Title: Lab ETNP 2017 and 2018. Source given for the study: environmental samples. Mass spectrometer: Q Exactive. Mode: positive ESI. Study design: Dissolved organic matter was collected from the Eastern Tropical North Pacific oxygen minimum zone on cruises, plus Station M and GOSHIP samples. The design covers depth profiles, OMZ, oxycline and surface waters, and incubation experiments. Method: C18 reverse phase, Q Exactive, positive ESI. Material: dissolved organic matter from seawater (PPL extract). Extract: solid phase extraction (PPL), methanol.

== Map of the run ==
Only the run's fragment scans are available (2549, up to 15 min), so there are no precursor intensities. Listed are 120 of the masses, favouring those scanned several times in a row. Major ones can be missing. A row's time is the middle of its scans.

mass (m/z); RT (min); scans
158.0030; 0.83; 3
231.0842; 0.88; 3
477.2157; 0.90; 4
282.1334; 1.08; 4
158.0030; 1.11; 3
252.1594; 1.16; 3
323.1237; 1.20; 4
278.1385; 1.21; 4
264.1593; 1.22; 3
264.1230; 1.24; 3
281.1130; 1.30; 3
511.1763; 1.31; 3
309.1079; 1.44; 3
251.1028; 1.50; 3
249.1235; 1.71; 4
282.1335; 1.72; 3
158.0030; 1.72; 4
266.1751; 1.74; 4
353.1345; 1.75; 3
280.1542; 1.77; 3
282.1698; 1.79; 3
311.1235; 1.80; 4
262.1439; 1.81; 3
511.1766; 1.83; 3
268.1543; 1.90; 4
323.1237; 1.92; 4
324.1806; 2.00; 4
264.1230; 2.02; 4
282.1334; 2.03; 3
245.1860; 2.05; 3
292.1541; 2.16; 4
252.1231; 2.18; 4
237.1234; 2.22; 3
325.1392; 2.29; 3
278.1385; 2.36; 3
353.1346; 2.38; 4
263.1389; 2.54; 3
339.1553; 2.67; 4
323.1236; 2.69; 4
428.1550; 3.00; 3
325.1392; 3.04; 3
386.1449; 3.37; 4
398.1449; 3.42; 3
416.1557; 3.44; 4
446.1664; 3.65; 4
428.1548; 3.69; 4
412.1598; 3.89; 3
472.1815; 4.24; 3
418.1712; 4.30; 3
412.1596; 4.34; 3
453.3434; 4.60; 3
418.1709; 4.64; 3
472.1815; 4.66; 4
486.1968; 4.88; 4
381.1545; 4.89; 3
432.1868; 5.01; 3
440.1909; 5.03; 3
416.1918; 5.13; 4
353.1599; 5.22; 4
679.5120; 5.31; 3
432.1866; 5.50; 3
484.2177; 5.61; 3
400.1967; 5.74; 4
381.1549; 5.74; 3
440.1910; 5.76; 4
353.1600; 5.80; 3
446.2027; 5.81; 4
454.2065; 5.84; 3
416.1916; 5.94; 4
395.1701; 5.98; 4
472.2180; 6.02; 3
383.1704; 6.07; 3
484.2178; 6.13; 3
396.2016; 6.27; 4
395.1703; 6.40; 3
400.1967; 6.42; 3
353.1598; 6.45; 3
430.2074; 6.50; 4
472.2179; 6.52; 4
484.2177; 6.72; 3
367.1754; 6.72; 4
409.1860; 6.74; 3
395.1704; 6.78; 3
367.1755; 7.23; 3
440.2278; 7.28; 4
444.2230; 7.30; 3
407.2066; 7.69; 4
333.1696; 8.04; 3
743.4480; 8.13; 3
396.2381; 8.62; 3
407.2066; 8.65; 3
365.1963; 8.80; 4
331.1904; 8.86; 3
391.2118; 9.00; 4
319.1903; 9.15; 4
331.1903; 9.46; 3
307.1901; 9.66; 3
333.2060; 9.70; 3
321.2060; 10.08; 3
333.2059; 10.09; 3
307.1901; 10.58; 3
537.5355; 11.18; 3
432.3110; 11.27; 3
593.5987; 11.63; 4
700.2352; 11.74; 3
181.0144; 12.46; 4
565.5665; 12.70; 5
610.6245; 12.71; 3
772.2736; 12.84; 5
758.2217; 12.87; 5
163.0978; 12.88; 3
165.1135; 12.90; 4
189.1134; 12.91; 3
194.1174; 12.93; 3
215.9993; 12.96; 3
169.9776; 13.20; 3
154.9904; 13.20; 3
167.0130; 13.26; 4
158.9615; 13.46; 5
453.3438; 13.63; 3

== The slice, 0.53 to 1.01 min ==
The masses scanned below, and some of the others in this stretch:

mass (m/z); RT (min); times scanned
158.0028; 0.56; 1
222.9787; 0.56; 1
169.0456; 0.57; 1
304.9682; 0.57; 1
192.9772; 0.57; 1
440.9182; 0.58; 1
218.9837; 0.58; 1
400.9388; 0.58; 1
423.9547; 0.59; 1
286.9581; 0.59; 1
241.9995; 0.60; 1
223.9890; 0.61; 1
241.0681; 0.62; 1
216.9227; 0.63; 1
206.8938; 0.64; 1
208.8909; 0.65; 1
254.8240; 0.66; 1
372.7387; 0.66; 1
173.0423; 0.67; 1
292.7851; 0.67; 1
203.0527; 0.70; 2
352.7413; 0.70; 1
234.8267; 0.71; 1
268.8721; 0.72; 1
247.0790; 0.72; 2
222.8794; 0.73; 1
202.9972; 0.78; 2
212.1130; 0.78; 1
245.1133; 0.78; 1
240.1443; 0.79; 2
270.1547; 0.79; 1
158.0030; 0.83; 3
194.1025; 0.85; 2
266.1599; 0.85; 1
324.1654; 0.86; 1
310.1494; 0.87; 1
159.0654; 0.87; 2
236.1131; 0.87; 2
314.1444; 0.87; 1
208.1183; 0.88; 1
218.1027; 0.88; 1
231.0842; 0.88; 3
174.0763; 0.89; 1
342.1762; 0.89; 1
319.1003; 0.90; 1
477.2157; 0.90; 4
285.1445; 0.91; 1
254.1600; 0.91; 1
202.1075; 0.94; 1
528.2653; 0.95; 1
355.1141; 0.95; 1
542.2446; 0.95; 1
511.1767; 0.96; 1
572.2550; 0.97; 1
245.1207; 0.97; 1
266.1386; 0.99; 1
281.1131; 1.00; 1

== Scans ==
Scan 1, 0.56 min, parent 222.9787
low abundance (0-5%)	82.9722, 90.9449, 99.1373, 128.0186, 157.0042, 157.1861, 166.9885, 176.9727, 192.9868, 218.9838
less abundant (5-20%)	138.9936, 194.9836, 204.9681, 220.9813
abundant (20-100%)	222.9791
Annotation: Reads as inorganic or metal-containing ion. This scan alone may not settle the call. Estimated probability 0.78.

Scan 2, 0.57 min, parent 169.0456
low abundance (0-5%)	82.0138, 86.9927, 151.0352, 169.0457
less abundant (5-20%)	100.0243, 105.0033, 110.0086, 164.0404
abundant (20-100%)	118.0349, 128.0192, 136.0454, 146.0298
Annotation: Reads as magnesium adduct ion (MgC5H9N2O3+). Estimated probability 0.93.

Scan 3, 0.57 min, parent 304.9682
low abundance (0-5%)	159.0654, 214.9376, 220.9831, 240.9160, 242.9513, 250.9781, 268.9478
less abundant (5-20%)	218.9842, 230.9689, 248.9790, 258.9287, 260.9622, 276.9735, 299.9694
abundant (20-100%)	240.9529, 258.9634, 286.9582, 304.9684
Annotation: Reads as inorganic or metal-containing ion. Estimated probability 0.80.

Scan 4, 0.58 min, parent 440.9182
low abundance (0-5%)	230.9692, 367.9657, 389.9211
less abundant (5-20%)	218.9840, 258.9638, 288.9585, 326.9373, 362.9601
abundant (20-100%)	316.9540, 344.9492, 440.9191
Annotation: Reads as inorganic or metal-containing ion. Estimated probability 0.80.

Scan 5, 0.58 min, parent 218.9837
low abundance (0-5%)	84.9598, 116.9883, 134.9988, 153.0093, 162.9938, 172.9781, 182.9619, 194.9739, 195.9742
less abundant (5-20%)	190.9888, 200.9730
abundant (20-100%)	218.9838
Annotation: Reads as inorganic or metal-containing ion. Estimated probability 0.80.

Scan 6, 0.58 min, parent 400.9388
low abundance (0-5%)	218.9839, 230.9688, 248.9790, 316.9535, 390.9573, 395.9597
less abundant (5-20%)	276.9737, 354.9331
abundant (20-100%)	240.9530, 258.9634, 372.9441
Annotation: Reads as inorganic or metal-containing ion. Estimated probability 0.80.

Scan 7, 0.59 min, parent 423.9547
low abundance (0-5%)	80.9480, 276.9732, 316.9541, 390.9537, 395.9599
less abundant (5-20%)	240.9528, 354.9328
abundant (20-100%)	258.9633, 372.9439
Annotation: Reads as inorganic or metal-containing ion. Estimated probability 0.80.

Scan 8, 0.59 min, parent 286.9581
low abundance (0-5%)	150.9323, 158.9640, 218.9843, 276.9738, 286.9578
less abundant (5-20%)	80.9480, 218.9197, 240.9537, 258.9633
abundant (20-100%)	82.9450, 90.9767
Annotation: Reads as inorganic or metal-containing ion. Estimated probability 0.80.

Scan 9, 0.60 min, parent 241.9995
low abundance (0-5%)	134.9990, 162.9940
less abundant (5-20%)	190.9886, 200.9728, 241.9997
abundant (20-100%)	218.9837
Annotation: Reads as inorganic or metal-containing ion. Estimated probability 0.80.

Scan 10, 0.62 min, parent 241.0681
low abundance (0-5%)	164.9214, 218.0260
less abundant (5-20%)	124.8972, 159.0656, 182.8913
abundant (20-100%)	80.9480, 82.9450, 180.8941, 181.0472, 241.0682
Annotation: The ion is C9H14NaO6+. Much of the strong signal is not assigned to this ion.

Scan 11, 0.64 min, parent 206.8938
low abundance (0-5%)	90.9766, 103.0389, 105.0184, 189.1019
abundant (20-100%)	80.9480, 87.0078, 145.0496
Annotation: Unknown.

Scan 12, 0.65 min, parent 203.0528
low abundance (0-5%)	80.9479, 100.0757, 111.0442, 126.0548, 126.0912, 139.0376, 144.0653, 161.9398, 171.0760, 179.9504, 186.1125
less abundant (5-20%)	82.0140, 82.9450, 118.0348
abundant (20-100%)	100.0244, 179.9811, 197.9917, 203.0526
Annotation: Tentative composition C6H12NaO6+. This spectrum alone may not be enough to confirm it.

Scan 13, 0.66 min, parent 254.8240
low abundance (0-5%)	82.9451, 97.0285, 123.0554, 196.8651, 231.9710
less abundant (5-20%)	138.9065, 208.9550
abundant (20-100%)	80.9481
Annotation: Reads as inorganic or metal-containing ion. Estimated probability 0.80.

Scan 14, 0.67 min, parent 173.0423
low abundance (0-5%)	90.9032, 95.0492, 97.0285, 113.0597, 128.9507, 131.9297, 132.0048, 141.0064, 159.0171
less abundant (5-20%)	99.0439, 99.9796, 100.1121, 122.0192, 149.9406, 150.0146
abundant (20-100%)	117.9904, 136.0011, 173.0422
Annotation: Small ions: 99.0439 C5H7O2+.

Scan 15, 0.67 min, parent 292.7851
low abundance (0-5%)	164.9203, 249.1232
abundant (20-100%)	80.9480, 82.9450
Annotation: Reads as inorganic or metal-containing ion. Estimated probability 0.80.

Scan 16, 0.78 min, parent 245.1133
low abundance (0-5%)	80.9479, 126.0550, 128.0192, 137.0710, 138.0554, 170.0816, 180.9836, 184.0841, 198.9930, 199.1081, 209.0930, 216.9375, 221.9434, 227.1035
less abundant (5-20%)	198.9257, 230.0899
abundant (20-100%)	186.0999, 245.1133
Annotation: Likely Palythine, COC1=C(NCC(=O)O)CC(O)(CO)CC1=N (C10H16N2O5, [M+H]+). Estimated probability 0.75. Class: Carboxylic acids and derivatives.
Peak assignments:
  126.0550 C6H8NO2+
  137.0710 C7H9N2O+
  138.0554 C7H8NO2+
  170.0816 C8H12NO3+ (piece *C1=C(OC)C(=N)CC(O)(CO)C1)
  199.1081 C9H15N2O3+
  209.0930 C10H13N2O3+
  227.1035 C10H15N2O4+
  230.0899 C9H14N2O5+•
  245.1133 C10H17N2O5+ (precursor)
Structure candidates for C10H16N2O5 [M+H]+, most likely first:
  0.75 Palythine, COC1=C(NCC(=O)O)CC(O)(CO)CC1=N
  0.25 something else

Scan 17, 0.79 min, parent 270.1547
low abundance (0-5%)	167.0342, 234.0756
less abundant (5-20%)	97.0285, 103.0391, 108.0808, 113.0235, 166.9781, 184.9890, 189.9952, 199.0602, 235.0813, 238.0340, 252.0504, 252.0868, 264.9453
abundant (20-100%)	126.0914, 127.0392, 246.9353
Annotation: Unknown.

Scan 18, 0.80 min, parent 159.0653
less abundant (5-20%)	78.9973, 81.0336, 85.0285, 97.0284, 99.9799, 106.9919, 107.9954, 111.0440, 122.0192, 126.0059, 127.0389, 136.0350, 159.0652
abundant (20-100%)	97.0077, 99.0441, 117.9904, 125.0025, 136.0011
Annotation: Tentative composition C7H11O4+. May be an in-source fragment. Much of the strong signal is not assigned to this ion.

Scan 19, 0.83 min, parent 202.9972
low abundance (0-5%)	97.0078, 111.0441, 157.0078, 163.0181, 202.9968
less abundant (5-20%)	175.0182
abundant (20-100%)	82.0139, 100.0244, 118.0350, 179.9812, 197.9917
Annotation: Reads as magnesium adduct ion (MgC4H7N2O4S+). Estimated probability 0.50.

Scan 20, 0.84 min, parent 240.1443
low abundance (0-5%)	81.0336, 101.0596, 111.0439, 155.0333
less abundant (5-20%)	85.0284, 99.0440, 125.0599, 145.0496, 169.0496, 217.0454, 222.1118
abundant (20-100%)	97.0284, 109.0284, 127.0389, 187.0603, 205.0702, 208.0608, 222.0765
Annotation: Tentative composition C9H22NO6+. This spectrum alone may not be enough to confirm it. Estimated probability 0.58.
Peak assignments:
  81.0336 C5H5O+
  85.0284 C4H5O2+
  97.0284 C5H5O2+
  99.0440 C5H7O2+
  101.0596 C5H9O2+
  109.0284 C6H5O2+
  125.0599 C7H9O2+
  127.0389 C6H7O3+
  145.0496 C6H9O4+
Structure candidates for C9H18O6 [M+NH4]+, most likely first:
  0.21 2-(hydroxymethyl)-6-propan-2-yloxyoxane-3,4,5-triol, CC(C)OC1OC(CO)C(O)C(O)C1O
  0.12 2-(hydroxymethyl)-6-propoxyoxane-3,4,5-triol, CCCOC1OC(CO)C(O)C(O)C1O
  0.67 something else

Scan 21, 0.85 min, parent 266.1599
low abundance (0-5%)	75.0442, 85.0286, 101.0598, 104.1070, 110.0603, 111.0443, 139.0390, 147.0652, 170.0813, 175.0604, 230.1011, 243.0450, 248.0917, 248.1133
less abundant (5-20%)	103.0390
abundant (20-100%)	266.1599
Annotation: Mass differences fit C6H10O5 to 104.1070. Small ions: 147.0652 C6H11O4+, 104.1070 C5H14NO+, 103.0390 C4H7O3+, 101.0598 C5H9O2+, 75.0442 C3H7O2+. Possible markers: 104.1070 (choline).

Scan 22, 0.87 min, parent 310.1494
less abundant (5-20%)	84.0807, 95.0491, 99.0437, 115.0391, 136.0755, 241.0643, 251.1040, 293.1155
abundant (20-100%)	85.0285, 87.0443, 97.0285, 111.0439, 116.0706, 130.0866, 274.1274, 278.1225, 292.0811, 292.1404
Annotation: C12H24NO8+; most likely C12H23NO8 as [M+H]+. No structure assigned. Estimated probability 0.91.
Peak assignments:
  84.0807 C5H10N+
  85.0285 C4H5O2+
  87.0443 C4H7O2+
  95.0491 C6H7O+
  97.0285 C5H5O2+
  99.0437 C5H7O2+
  111.0439 C6H7O2+
  115.0391 C5H7O3+
  116.0706 C5H10NO2+
  130.0866 C6H12NO2+
  136.0755 C8H10NO+
  274.1274 C12H20NO6+
  278.1225 C11H20NO7+

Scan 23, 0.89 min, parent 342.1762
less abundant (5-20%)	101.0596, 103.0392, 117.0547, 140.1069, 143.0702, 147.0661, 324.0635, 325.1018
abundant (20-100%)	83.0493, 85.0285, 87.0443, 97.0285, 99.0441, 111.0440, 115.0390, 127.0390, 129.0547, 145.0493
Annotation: C13H28NO9+; most likely C13H24O9 as [M+NH4]+. No structure assigned. Estimated probability 0.86.
Peak assignments:
  83.0493 C5H7O+
  85.0285 C4H5O2+
  87.0443 C4H7O2+
  97.0285 C5H5O2+
  99.0441 C5H7O2+
  101.0596 C5H9O2+
  103.0392 C4H7O3+
  111.0440 C6H7O2+
  115.0390 C5H7O3+
  117.0547 C5H9O3+
  127.0390 C6H7O3+
  129.0547 C6H9O3+
  143.0702 C7H11O3+
  145.0493 C6H9O4+
  147.0661 C6H11O4+

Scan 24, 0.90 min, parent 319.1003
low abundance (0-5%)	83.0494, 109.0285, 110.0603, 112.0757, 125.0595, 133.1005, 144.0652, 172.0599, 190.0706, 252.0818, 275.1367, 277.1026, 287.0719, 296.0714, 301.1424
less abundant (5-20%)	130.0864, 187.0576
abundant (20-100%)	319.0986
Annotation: The ion is C11H20NaO9+. Another ion of the same compound would help confirm this.

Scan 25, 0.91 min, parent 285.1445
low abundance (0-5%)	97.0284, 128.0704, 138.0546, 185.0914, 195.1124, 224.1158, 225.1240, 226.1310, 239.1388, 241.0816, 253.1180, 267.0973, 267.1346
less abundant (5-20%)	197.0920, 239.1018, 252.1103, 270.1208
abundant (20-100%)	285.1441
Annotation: Likely Palythene, CC=CNC1=C(OC)C(=NCC(=O)O)CC(O)(CO)C1 (C13H20N2O5, [M+H]+). Estimated probability 0.75.
Peak assignments:
  97.0284 C5H5O2+
  128.0704 C6H10NO2+
  138.0546 C7H8NO2+
  185.0914 C8H13N2O3+
  195.1124 C10H15N2O2+
  197.0920 C9H13N2O3+
  224.1158 C11H16N2O3+•
  225.1240 C11H17N2O3+ (piece *N=C1CC(O)(CO)CC(NC=CC)=C1OC)
  226.1310 C11H18N2O3+•
  239.1018 C11H15N2O4+
  239.1388 C12H19N2O3+
  241.0816 C10H13N2O5+
  252.1103 C12H16N2O4+•
  253.1180 C12H17N2O4+
  267.1346 C13H19N2O4+
  270.1208 C12H18N2O5+•
  285.1441 C13H21N2O5+ (precursor)
Structure candidates for C13H20N2O5 [M+H]+, most likely first:
  0.75 Palythene, CC=CNC1=C(OC)C(=NCC(=O)O)CC(O)(CO)C1
  0.25 something else

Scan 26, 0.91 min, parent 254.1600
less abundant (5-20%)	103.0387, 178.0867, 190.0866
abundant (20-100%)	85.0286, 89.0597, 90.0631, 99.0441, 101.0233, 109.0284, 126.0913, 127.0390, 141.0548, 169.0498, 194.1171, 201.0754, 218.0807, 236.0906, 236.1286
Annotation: Small ions: 89.0597 C4H9O2+. Possible markers: 89.0597 (polyethylene glycol unit).

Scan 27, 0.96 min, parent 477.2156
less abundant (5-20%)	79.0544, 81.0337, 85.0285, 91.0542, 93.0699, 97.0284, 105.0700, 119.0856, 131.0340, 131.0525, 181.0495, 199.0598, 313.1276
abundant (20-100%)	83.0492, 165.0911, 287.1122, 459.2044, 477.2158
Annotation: Ranked ion formulas (unconfirmed): C22H37O9S+, score 0.34. Mass differences fit H2O to 459.2044. Small ions: 131.0340 C5H7O4+, 119.0856 C9H11+, 105.0700 C8H9+, 97.0284 C5H5O2+, 93.0699 C7H9+, 91.0542 C7H7+, 85.0285 C4H5O2+, 83.0492 C5H7O+, 81.0337 C5H5O+, 79.0544 C6H7+. Possible markers: 91.0542 (benzyl or tropylium).

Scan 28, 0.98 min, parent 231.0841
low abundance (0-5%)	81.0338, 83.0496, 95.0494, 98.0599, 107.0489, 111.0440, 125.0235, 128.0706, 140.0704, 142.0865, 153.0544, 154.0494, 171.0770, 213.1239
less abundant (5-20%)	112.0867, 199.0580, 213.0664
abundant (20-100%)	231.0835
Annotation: C8H16NaO6+; most likely C8H16O6 as [M+Na]+. No structure assigned.

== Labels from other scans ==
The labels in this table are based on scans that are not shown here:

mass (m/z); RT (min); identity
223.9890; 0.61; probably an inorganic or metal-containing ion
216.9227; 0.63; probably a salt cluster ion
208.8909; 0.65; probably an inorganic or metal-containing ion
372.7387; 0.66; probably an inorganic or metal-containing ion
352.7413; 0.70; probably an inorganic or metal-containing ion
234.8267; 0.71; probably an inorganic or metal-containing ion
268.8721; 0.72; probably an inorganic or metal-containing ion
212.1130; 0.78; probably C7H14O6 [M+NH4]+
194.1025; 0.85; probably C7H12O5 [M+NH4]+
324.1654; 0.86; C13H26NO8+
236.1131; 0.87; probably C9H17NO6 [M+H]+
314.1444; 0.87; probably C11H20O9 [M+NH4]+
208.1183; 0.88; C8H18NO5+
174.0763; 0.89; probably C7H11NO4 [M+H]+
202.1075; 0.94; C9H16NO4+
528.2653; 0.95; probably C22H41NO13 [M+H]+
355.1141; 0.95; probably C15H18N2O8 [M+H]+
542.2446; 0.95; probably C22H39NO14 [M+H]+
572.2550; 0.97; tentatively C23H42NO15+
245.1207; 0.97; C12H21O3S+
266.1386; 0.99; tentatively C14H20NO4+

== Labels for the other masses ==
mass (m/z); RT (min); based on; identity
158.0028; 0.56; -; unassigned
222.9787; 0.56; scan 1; probably an inorganic or metal-containing ion
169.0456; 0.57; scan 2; probably a magnesium adduct ion
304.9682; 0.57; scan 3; probably an inorganic or metal-containing ion
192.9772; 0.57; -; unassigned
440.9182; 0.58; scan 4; probably an inorganic or metal-containing ion
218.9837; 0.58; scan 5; probably an inorganic or metal-containing ion
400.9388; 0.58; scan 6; probably an inorganic or metal-containing ion
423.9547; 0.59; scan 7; probably an inorganic or metal-containing ion
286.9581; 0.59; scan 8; probably an inorganic or metal-containing ion
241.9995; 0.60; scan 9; probably an inorganic or metal-containing ion
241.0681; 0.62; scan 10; probably C9H14NaO6+ (the spectrum may be mixed)
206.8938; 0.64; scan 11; unassigned
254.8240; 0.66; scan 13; probably an inorganic or metal-containing ion
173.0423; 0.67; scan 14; unassigned
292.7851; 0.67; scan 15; probably an inorganic or metal-containing ion
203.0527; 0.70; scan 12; tentatively C6H12NaO6+
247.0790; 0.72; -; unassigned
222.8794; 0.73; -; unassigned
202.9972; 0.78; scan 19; probably a magnesium adduct ion
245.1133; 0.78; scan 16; likely Palythine, C10H16N2O5 [M+H]+
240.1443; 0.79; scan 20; tentatively C9H22NO6+
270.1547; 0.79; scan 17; unassigned
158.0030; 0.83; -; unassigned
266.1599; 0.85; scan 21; unassigned
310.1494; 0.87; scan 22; probably C12H23NO8 [M+H]+
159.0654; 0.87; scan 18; tentatively C7H11O4+ (the spectrum may be mixed)
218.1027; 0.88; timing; probably [M+H-H2O]+ of the molecule that gives 236.1131 (C9H17NO6)
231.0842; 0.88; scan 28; probably C8H16O6 [M+Na]+
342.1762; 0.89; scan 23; probably C13H24O9 [M+NH4]+
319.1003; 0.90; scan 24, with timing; probably [M+Na]+ of the molecule that gives 314.1444 (C11H20O9)
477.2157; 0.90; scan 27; unassigned
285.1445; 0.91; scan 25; likely Palythene, C13H20N2O5 [M+H]+
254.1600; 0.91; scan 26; unassigned
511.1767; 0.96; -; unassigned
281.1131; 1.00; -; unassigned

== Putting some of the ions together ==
- At 0.87 min, 2 masses probably come from one molecule, C9H17NO6: 236.1131 [M+H]+ and 218.1027 [M+H-H2O]+.
- At 0.87 min, 2 masses probably come from one molecule, C11H20O9: 314.1444 [M+NH4]+ and 319.1003 [M+Na]+.